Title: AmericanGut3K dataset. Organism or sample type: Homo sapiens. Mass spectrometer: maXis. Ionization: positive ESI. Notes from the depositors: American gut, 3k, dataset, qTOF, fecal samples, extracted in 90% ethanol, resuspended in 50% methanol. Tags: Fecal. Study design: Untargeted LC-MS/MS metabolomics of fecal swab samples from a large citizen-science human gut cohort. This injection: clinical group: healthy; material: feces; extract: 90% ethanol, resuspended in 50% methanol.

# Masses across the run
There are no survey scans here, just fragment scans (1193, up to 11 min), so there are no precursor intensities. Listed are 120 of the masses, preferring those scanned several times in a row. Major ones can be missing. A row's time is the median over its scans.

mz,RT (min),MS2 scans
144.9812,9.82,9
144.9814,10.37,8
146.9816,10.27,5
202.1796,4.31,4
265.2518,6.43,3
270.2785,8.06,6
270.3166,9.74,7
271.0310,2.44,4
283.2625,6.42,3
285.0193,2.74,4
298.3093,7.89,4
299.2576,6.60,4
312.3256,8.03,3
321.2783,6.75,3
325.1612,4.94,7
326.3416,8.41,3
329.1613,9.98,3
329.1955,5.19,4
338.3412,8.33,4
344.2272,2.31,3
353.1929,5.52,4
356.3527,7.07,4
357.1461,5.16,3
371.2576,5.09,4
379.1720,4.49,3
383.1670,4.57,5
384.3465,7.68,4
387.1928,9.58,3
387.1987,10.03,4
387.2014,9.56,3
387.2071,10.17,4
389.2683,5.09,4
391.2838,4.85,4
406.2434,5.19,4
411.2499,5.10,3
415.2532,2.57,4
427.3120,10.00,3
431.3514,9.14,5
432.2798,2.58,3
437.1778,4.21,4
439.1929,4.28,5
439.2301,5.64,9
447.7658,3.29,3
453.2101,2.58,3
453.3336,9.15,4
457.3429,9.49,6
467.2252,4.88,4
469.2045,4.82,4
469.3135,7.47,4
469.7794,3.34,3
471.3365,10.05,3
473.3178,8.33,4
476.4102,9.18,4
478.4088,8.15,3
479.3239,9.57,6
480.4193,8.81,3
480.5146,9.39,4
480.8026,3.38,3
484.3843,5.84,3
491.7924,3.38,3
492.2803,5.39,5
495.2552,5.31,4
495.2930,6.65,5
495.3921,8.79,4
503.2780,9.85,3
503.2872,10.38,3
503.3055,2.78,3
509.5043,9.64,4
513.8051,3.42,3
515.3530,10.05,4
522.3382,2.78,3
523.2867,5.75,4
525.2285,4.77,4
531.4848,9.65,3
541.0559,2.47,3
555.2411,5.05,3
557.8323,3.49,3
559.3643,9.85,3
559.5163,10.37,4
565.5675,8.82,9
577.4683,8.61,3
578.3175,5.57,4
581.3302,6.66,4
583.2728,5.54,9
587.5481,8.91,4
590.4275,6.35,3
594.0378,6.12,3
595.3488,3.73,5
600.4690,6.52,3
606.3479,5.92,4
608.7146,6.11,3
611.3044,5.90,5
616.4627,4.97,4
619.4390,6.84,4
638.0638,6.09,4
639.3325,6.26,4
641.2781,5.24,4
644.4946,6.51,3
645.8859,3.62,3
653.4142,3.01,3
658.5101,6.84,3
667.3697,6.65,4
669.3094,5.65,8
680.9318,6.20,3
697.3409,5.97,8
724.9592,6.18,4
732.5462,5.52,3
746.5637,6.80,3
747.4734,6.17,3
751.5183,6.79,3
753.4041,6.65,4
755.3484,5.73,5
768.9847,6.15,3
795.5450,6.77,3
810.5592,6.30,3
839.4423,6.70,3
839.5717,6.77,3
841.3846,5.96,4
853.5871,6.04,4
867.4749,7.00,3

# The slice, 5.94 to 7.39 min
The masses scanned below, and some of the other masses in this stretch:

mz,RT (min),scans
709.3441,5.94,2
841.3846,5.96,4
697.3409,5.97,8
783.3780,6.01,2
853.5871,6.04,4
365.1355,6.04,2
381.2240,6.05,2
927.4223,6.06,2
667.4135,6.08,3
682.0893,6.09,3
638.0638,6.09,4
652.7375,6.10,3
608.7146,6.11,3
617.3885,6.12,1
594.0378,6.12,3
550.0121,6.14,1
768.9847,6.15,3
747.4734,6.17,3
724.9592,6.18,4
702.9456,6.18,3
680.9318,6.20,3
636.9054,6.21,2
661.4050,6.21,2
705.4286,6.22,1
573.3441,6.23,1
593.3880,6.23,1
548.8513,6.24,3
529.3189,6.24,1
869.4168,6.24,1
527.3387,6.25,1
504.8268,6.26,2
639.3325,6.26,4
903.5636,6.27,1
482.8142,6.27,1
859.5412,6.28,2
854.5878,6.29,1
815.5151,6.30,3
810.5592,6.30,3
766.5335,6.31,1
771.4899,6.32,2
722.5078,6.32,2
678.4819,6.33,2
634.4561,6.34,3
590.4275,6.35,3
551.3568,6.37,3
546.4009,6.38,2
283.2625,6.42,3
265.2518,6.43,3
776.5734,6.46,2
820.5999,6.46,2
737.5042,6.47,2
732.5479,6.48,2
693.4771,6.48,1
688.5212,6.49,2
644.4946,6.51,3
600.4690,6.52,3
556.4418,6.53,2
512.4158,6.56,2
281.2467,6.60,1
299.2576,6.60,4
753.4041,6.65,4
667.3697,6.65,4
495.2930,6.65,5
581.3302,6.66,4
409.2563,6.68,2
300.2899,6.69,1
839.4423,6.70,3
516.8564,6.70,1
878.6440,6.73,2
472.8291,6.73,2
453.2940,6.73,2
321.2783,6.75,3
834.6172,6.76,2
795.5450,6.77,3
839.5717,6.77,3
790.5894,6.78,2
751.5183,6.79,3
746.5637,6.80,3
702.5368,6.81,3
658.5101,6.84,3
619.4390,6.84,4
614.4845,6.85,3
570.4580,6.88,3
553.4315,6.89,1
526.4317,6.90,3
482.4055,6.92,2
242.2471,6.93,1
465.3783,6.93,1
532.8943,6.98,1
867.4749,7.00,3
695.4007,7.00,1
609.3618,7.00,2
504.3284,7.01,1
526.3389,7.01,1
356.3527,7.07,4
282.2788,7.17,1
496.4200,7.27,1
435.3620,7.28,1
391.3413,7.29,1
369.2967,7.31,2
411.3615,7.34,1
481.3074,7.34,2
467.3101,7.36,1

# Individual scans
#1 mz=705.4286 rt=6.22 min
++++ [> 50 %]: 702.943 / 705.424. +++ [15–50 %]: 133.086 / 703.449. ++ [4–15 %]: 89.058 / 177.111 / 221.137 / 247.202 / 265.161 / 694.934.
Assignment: Unassigned.

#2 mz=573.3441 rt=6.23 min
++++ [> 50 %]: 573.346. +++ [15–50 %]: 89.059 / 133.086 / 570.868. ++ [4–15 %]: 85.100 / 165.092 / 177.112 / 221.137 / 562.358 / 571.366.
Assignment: By mass alone: 165.092 C10H13O2+, 133.086 C6H13O3+, 89.059 C4H9O2+, 85.100 C6H13+.

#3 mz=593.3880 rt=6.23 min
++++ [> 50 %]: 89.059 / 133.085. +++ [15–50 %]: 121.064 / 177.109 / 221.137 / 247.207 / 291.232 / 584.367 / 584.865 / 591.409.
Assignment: Tentative composition C30H57O11+. Another ion of the same compound would help confirm this.

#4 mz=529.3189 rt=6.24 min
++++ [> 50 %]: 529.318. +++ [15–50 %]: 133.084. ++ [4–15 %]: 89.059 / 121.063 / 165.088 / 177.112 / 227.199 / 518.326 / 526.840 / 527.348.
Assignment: By mass alone: 89.059 C4H9O2+.

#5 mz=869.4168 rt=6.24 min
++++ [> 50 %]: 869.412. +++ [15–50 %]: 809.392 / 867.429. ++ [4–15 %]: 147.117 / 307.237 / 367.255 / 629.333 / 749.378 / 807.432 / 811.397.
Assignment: Precursor loses C2H4O2 to 809.392. By mass alone: 147.117 C11H15+.

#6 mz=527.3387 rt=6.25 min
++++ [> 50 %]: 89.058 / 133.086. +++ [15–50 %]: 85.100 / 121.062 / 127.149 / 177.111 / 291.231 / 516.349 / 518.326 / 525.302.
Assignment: Tentative composition C25H51O11+. A better scan would help confirm this.

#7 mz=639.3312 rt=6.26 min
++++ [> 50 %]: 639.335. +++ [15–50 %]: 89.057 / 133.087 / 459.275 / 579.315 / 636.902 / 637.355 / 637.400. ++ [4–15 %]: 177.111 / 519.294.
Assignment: Tentative composition C31H52NaO12+. A better scan would help confirm this.

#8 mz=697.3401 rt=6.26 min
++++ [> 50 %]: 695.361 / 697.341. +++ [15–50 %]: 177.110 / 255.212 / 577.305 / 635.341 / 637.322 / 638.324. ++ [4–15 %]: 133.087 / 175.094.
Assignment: Tentative composition C33H54NaO14+. Another ion of the same compound would help confirm this.

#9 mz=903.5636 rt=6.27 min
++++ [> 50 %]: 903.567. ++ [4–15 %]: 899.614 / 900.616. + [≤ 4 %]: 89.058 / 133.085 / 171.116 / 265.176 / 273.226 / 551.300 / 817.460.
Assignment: Tentative composition C45H84NaO16+. Another ion of the same compound would help confirm this.

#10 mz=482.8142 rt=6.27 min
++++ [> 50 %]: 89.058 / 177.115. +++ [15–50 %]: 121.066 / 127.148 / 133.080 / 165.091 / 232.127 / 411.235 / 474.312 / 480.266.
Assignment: By mass alone: 127.148 C9H19+, 121.066 C8H9O+.

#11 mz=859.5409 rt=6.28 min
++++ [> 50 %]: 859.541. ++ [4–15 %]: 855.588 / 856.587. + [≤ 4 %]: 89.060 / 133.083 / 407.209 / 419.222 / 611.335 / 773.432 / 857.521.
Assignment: Tentative composition C43H80NaO15+. A better scan would help confirm this.

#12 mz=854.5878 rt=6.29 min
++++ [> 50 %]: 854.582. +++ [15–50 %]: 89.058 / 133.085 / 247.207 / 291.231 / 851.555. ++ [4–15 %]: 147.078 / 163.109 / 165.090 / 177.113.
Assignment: Tentative composition C43H84NO15+. A better scan would help confirm this.

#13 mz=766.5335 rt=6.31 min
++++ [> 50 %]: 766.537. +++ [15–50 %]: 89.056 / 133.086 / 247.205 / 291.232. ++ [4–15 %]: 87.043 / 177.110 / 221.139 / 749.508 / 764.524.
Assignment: Precursor loses NH3 to 749.508. By mass alone: 133.086 C6H13O3+, 87.043 C4H7O2+.

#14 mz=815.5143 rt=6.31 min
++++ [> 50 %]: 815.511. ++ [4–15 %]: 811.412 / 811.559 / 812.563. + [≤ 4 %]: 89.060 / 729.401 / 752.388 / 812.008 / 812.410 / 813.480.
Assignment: Tentative composition C41H76NaO14+. Another ion of the same compound would help confirm this.

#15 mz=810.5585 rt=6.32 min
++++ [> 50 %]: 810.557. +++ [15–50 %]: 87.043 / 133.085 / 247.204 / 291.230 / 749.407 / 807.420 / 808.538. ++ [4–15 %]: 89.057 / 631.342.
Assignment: Tentative composition C41H80NO14+. A better scan would help confirm this.

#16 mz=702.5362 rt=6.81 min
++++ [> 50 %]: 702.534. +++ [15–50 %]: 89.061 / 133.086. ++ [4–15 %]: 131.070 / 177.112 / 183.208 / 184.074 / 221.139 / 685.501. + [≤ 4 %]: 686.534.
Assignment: Tentative composition C35H76NO12+. A better scan would help confirm this.

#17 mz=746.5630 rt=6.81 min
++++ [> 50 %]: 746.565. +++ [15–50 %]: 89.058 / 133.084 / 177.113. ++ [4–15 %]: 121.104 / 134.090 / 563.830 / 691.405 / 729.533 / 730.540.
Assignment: Tentative composition C37H80NO13+. A better scan would help confirm this.

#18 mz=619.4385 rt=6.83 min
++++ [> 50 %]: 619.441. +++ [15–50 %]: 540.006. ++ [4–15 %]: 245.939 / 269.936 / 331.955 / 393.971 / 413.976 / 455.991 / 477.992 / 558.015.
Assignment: Tentative composition C31H64NaO10+. Another ion of the same compound would help confirm this.

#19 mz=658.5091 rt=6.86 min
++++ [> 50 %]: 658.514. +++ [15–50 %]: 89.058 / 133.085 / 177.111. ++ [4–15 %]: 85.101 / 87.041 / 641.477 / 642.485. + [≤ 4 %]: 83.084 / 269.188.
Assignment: By mass alone: 85.101 C6H13+.

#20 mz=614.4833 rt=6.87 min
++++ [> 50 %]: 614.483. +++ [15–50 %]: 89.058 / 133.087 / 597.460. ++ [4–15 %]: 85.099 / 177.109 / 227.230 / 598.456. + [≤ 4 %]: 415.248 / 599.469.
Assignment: Tentative composition C31H68NO10+. A better scan would help confirm this.

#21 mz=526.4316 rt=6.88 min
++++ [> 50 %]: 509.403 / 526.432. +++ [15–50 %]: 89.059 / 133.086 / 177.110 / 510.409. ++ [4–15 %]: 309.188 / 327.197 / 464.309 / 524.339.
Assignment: Ion C27H60NO8+, likely [M+NH4]+ of C27H56O8; structure open. A better scan would help confirm this. Confidence 0.88.
Structure candidates for C27H56O8 [M+NH4]+, most likely first: CCCCCCCCCCCC(C)OCCOCCOCCOCCOCCOCCOCCO (in silico) (0.06); CCCCCCCCCCCCCOCCOCCOCCOCCOCCOCCOCCO (0.05); something else (0.89)
Fragment ions: 509.403 C27H57O8+; 526.432 precursor

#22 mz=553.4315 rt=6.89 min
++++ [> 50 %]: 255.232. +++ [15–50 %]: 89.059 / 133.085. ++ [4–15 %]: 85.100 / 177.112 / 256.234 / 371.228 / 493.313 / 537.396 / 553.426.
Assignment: Ion C29H61O9+, likely [M+H]+ of C29H60O9; structure open. Confidence 0.72. Class: Organooxygen compounds.
Structure candidates for C29H60O9 [M+H]+, most likely first: CCCCCCCCCCCCCOCCOCCOCCOCCOCCOCCOCCOCCO (0.42); something else (0.58)
Fragment ions: 85.100 C6H13+; 89.059 C4H9O2+; 133.085 C6H13O3+; 177.112 C8H17O4+; 255.232 C16H31O2+; 371.228 C16H35O9+; 537.396 C28H57O9+; 553.426 precursor

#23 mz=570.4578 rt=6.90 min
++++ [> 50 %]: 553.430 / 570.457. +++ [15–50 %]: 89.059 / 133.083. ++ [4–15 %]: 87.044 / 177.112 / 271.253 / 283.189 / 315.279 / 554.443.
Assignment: Comes out with scan 22, and together they fit one molecule, C29H60O9, as [M+H]+ there and [M+NH4]+ here. That would make the ion C29H64NO9+.
Fragment ions: 87.044 C4H7O2+; 89.059 C4H9O2+; 177.112 C8H17O4+; 283.189 C16H27O4+; 553.430 C29H61O9+; 570.457 precursor

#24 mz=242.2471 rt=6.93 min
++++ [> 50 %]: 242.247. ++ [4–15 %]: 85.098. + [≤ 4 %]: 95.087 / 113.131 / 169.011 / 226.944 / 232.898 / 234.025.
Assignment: Tentative composition C15H32NO+. A better scan would help confirm this.

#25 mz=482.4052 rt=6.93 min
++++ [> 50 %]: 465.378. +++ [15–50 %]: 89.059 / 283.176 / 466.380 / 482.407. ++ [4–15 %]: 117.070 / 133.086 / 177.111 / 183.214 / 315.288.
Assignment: Ion C25H56NO7+, likely [M+NH4]+ of C25H52O7; structure open. Confidence 0.85. Class: Organooxygen compounds.
Structure candidates for C25H52O7 [M+NH4]+, most likely first: CCCCCCCCCCCCCOCCOCCOCCOCCOCCOCCO (0.33); CC(C)CCCCCCCCCCOCCOCCOCCOCCOCCOCCO (0.15); something else (0.52)
Fragment ions: 117.070 C9H9+; 283.176 C12H27O7+; 465.378 C25H53O7+; 482.407 precursor

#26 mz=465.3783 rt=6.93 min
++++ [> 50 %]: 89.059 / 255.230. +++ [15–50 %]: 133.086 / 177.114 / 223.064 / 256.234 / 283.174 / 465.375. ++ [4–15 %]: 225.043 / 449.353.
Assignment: Comes out with scan 25, and together they fit one molecule, C25H52O7, as [M+NH4]+ there and [M+H]+ here. The ion is then C25H53O7+.
Structure candidates for C25H52O7 [M+H]+, most likely first: CCCCCCCCCCCCCOCCOCCOCCOCCOCCOCCO (0.18); CCCCCCCOCCOCCOCCOCCOCCOCCOCCCCCC (0.08); CCCCCCCCC(CCCC)OCCOCCOCCOCCOCCOCCO (0.06); CCCCCCC(CCCCC)COCCOCCOCCOCCOCCOCCO (0.06); CCCCCCCCCCCCCCOCC(O)COCCOCCOCCOCCO (0.05); something else (0.57)
Fragment ions: 255.230 C16H31O2+; 283.174 C12H27O7+; 465.375 precursor

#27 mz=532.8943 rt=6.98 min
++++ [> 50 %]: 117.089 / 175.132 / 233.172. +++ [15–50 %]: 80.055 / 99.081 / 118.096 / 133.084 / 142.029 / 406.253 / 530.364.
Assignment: By mass alone: 118.096 C4H12N3O+, 99.081 C6H11O+.

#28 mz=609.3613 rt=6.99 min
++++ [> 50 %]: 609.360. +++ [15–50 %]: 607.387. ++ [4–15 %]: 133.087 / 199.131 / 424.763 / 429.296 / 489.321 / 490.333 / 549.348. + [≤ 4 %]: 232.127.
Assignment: Precursor loses C6H12O6 to 429.296. By mass alone: 133.087 C6H13O3+.

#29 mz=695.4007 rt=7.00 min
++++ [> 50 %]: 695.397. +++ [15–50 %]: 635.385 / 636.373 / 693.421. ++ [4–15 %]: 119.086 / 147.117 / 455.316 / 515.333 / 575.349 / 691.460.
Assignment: Tentative composition C35H60NaO12+. A better scan would help confirm this.

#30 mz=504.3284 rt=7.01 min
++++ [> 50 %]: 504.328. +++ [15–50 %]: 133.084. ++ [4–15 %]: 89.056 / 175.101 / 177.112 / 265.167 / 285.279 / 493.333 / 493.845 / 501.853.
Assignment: No annotation.

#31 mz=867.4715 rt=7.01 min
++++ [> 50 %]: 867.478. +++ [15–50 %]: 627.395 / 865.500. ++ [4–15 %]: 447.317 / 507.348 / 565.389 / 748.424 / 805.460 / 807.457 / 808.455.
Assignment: Not annotated.

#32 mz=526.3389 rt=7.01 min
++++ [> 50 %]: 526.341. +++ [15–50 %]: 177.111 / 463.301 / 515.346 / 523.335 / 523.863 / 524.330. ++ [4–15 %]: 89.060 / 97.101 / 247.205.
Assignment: By mass alone: 97.101 C7H13+, 89.060 C4H9O2+.

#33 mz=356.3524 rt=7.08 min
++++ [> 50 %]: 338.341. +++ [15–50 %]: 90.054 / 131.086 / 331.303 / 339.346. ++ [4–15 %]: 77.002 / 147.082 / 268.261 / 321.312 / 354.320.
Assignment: Ion formula C22H46NO2+; adduct and structure open. A better scan would help confirm this.

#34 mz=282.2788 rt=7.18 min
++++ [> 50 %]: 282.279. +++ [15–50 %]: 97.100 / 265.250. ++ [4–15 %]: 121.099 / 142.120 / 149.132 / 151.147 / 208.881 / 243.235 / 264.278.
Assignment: Likely the lipid FA 18:1 amide (C18H35NO, [M+H]+).

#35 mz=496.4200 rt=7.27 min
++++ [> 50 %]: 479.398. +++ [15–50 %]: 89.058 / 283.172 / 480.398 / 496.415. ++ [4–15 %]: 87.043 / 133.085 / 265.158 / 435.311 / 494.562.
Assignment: Tentative composition C26H58NO7+. A better scan would help confirm this.

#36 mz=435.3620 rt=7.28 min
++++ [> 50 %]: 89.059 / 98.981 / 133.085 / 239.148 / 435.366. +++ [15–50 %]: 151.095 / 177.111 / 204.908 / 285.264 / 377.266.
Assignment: By mass alone: 89.059 C4H9O2+.

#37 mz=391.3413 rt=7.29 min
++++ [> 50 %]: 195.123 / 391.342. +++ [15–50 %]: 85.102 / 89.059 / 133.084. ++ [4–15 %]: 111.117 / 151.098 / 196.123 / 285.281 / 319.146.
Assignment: Ion C22H47O5+, likely [M+H]+ of C22H46O5; structure open. A better scan would help confirm this. Confidence 0.70.
Structure candidates for C22H46O5 [M+H]+, most likely first: 2-[2-[2-(2-tetradecoxyethoxy)ethoxy]ethoxy]ethanol, CCCCCCCCCCCCCCOCCOCCOCCOCCO (0.29); 2-[2-[2-(2-tetradecan-6-yloxyethoxy)ethoxy]ethoxy]ethanol, CCCCCCCCC(CCCCC)OCCOCCOCCOCCO (0.04); something else (0.67)
Fragment ions: 85.102 C6H13+; 111.117 C8H15+; 195.123 C8H19O5+; 391.342 precursor

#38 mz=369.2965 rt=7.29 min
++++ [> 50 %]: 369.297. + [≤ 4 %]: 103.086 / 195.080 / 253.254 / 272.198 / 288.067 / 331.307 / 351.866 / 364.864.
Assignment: Ion formula C20H42NaO4+; adduct and structure open. Another ion of the same compound would help confirm this.

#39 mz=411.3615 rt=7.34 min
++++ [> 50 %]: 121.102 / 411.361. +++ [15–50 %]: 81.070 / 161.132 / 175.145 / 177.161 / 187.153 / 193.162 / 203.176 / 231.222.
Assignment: Ion formula C29H47O+; adduct and structure open. Much of the strong signal is not assigned to this ion.

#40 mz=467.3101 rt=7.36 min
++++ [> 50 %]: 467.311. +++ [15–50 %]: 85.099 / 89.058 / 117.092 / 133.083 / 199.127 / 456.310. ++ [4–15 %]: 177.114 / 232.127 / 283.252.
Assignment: Tentative composition C23H48O7P+. A better scan would help confirm this.

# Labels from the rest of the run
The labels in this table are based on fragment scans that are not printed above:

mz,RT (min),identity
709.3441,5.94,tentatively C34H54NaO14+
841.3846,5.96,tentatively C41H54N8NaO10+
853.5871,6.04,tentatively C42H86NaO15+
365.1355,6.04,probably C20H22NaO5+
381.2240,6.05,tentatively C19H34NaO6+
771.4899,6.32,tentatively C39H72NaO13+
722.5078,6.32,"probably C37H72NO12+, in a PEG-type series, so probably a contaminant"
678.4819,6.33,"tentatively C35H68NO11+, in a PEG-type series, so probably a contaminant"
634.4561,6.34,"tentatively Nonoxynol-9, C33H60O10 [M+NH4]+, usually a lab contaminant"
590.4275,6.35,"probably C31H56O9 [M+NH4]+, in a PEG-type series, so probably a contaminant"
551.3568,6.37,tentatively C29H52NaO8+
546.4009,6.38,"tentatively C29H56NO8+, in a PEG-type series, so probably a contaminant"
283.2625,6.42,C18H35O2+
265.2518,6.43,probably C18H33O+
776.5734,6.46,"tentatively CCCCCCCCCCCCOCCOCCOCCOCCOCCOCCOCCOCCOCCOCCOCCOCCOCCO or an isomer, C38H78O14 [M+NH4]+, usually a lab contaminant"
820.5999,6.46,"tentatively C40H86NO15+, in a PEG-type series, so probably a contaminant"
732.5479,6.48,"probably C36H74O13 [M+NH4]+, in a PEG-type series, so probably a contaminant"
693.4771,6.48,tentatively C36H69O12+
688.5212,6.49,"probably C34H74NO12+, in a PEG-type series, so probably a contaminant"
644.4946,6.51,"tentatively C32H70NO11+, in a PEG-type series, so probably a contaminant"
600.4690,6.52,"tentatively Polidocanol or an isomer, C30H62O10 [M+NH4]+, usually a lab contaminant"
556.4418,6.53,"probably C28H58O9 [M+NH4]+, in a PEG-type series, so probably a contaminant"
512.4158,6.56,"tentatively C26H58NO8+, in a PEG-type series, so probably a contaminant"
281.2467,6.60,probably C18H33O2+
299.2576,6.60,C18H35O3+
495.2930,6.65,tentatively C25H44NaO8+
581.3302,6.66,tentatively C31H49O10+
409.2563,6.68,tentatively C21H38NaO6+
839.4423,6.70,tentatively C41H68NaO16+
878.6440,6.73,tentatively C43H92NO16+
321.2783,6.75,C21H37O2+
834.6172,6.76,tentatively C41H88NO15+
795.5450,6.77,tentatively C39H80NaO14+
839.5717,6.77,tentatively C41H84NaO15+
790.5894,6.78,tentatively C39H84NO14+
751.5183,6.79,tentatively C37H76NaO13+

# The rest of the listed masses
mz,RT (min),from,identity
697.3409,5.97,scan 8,tentatively C33H54NaO14+
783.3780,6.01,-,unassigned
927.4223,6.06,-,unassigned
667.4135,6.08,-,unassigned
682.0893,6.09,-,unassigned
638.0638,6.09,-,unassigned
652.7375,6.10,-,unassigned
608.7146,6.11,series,"probably a PEG-type polymer or detergent, one of a series with steps of C2H4O"
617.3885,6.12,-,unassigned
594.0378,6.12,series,"probably a PEG-type polymer or detergent, one of a series with steps of C2H4O"
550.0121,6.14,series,"probably a PEG-type polymer or detergent, one of a series with steps of C2H4O"
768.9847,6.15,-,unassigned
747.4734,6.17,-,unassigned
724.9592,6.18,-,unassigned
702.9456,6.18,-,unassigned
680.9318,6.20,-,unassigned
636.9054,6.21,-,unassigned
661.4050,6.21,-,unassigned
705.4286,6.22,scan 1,unassigned
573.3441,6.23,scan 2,unassigned
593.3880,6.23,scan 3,tentatively C30H57O11+
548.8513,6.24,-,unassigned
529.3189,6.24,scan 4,unassigned
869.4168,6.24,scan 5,unassigned
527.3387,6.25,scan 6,tentatively C25H51O11+
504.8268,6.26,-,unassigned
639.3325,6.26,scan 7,tentatively C31H52NaO12+
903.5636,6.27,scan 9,tentatively C45H84NaO16+
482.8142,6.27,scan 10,unassigned
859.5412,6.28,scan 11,tentatively C43H80NaO15+
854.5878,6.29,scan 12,"tentatively C43H84NO15+, in a PEG-type series, so probably a contaminant"
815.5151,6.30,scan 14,tentatively C41H76NaO14+
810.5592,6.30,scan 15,"tentatively C41H80NO14+, in a PEG-type series, so probably a contaminant"
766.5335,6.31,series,"probably a PEG-type polymer or detergent, one of a series with steps of C2H4O"
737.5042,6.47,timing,"probably [M+Na]+ of the molecule that gives 732.5479 (C36H74O13), in a PEG-type series, so probably a contaminant"
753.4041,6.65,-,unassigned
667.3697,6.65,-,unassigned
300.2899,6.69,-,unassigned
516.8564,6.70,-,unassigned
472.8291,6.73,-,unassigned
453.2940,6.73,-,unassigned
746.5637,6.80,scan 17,tentatively C37H80NO13+
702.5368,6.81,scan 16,tentatively C35H76NO12+
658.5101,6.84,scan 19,unassigned
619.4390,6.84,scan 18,tentatively C31H64NaO10+
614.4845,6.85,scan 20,tentatively C31H68NO10+
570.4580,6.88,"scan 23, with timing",probably [M+NH4]+ of the molecule that gives 553.4315 (C29H60O9)
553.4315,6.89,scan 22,probably C29H60O9 [M+H]+
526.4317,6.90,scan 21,probably C27H56O8 [M+NH4]+
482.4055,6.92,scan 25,probably C25H52O7 [M+NH4]+
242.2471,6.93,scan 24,tentatively C15H32NO+
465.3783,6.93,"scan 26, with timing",probably [M+H]+ of the molecule that gives 482.4055 (C25H52O7)
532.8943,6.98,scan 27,unassigned
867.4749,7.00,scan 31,unassigned
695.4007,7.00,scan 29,tentatively C35H60NaO12+
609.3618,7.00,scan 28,unassigned
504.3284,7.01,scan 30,unassigned
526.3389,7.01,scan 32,unassigned
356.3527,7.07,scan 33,probably C22H46NO2+
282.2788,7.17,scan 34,"likely FA 18:1 amide, C18H35NO [M+H]+, usually a lab contaminant"
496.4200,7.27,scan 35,tentatively C26H58NO7+
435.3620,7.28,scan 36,unassigned
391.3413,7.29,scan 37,probably C22H46O5 [M+H]+
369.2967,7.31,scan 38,probably C20H42NaO4+
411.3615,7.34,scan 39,probably C29H47O+ (the spectrum may be mixed)
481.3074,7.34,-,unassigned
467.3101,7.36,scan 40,tentatively C23H48O7P+

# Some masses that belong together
- At 6.48 min, 2 masses probably come from one molecule, C36H74O13, in a PEG-type series, so probably a contaminant: 732.5479 [M+NH4]+ and 737.5042 [M+Na]+.
- At 6.89 min, 2 masses probably come from one molecule, C29H60O9: 553.4315 [M+H]+ and 570.4580 [M+NH4]+.
- At 6.92 min, 2 masses probably come from one molecule, C25H52O7: 482.4055 [M+NH4]+ and 465.3783 [M+H]+.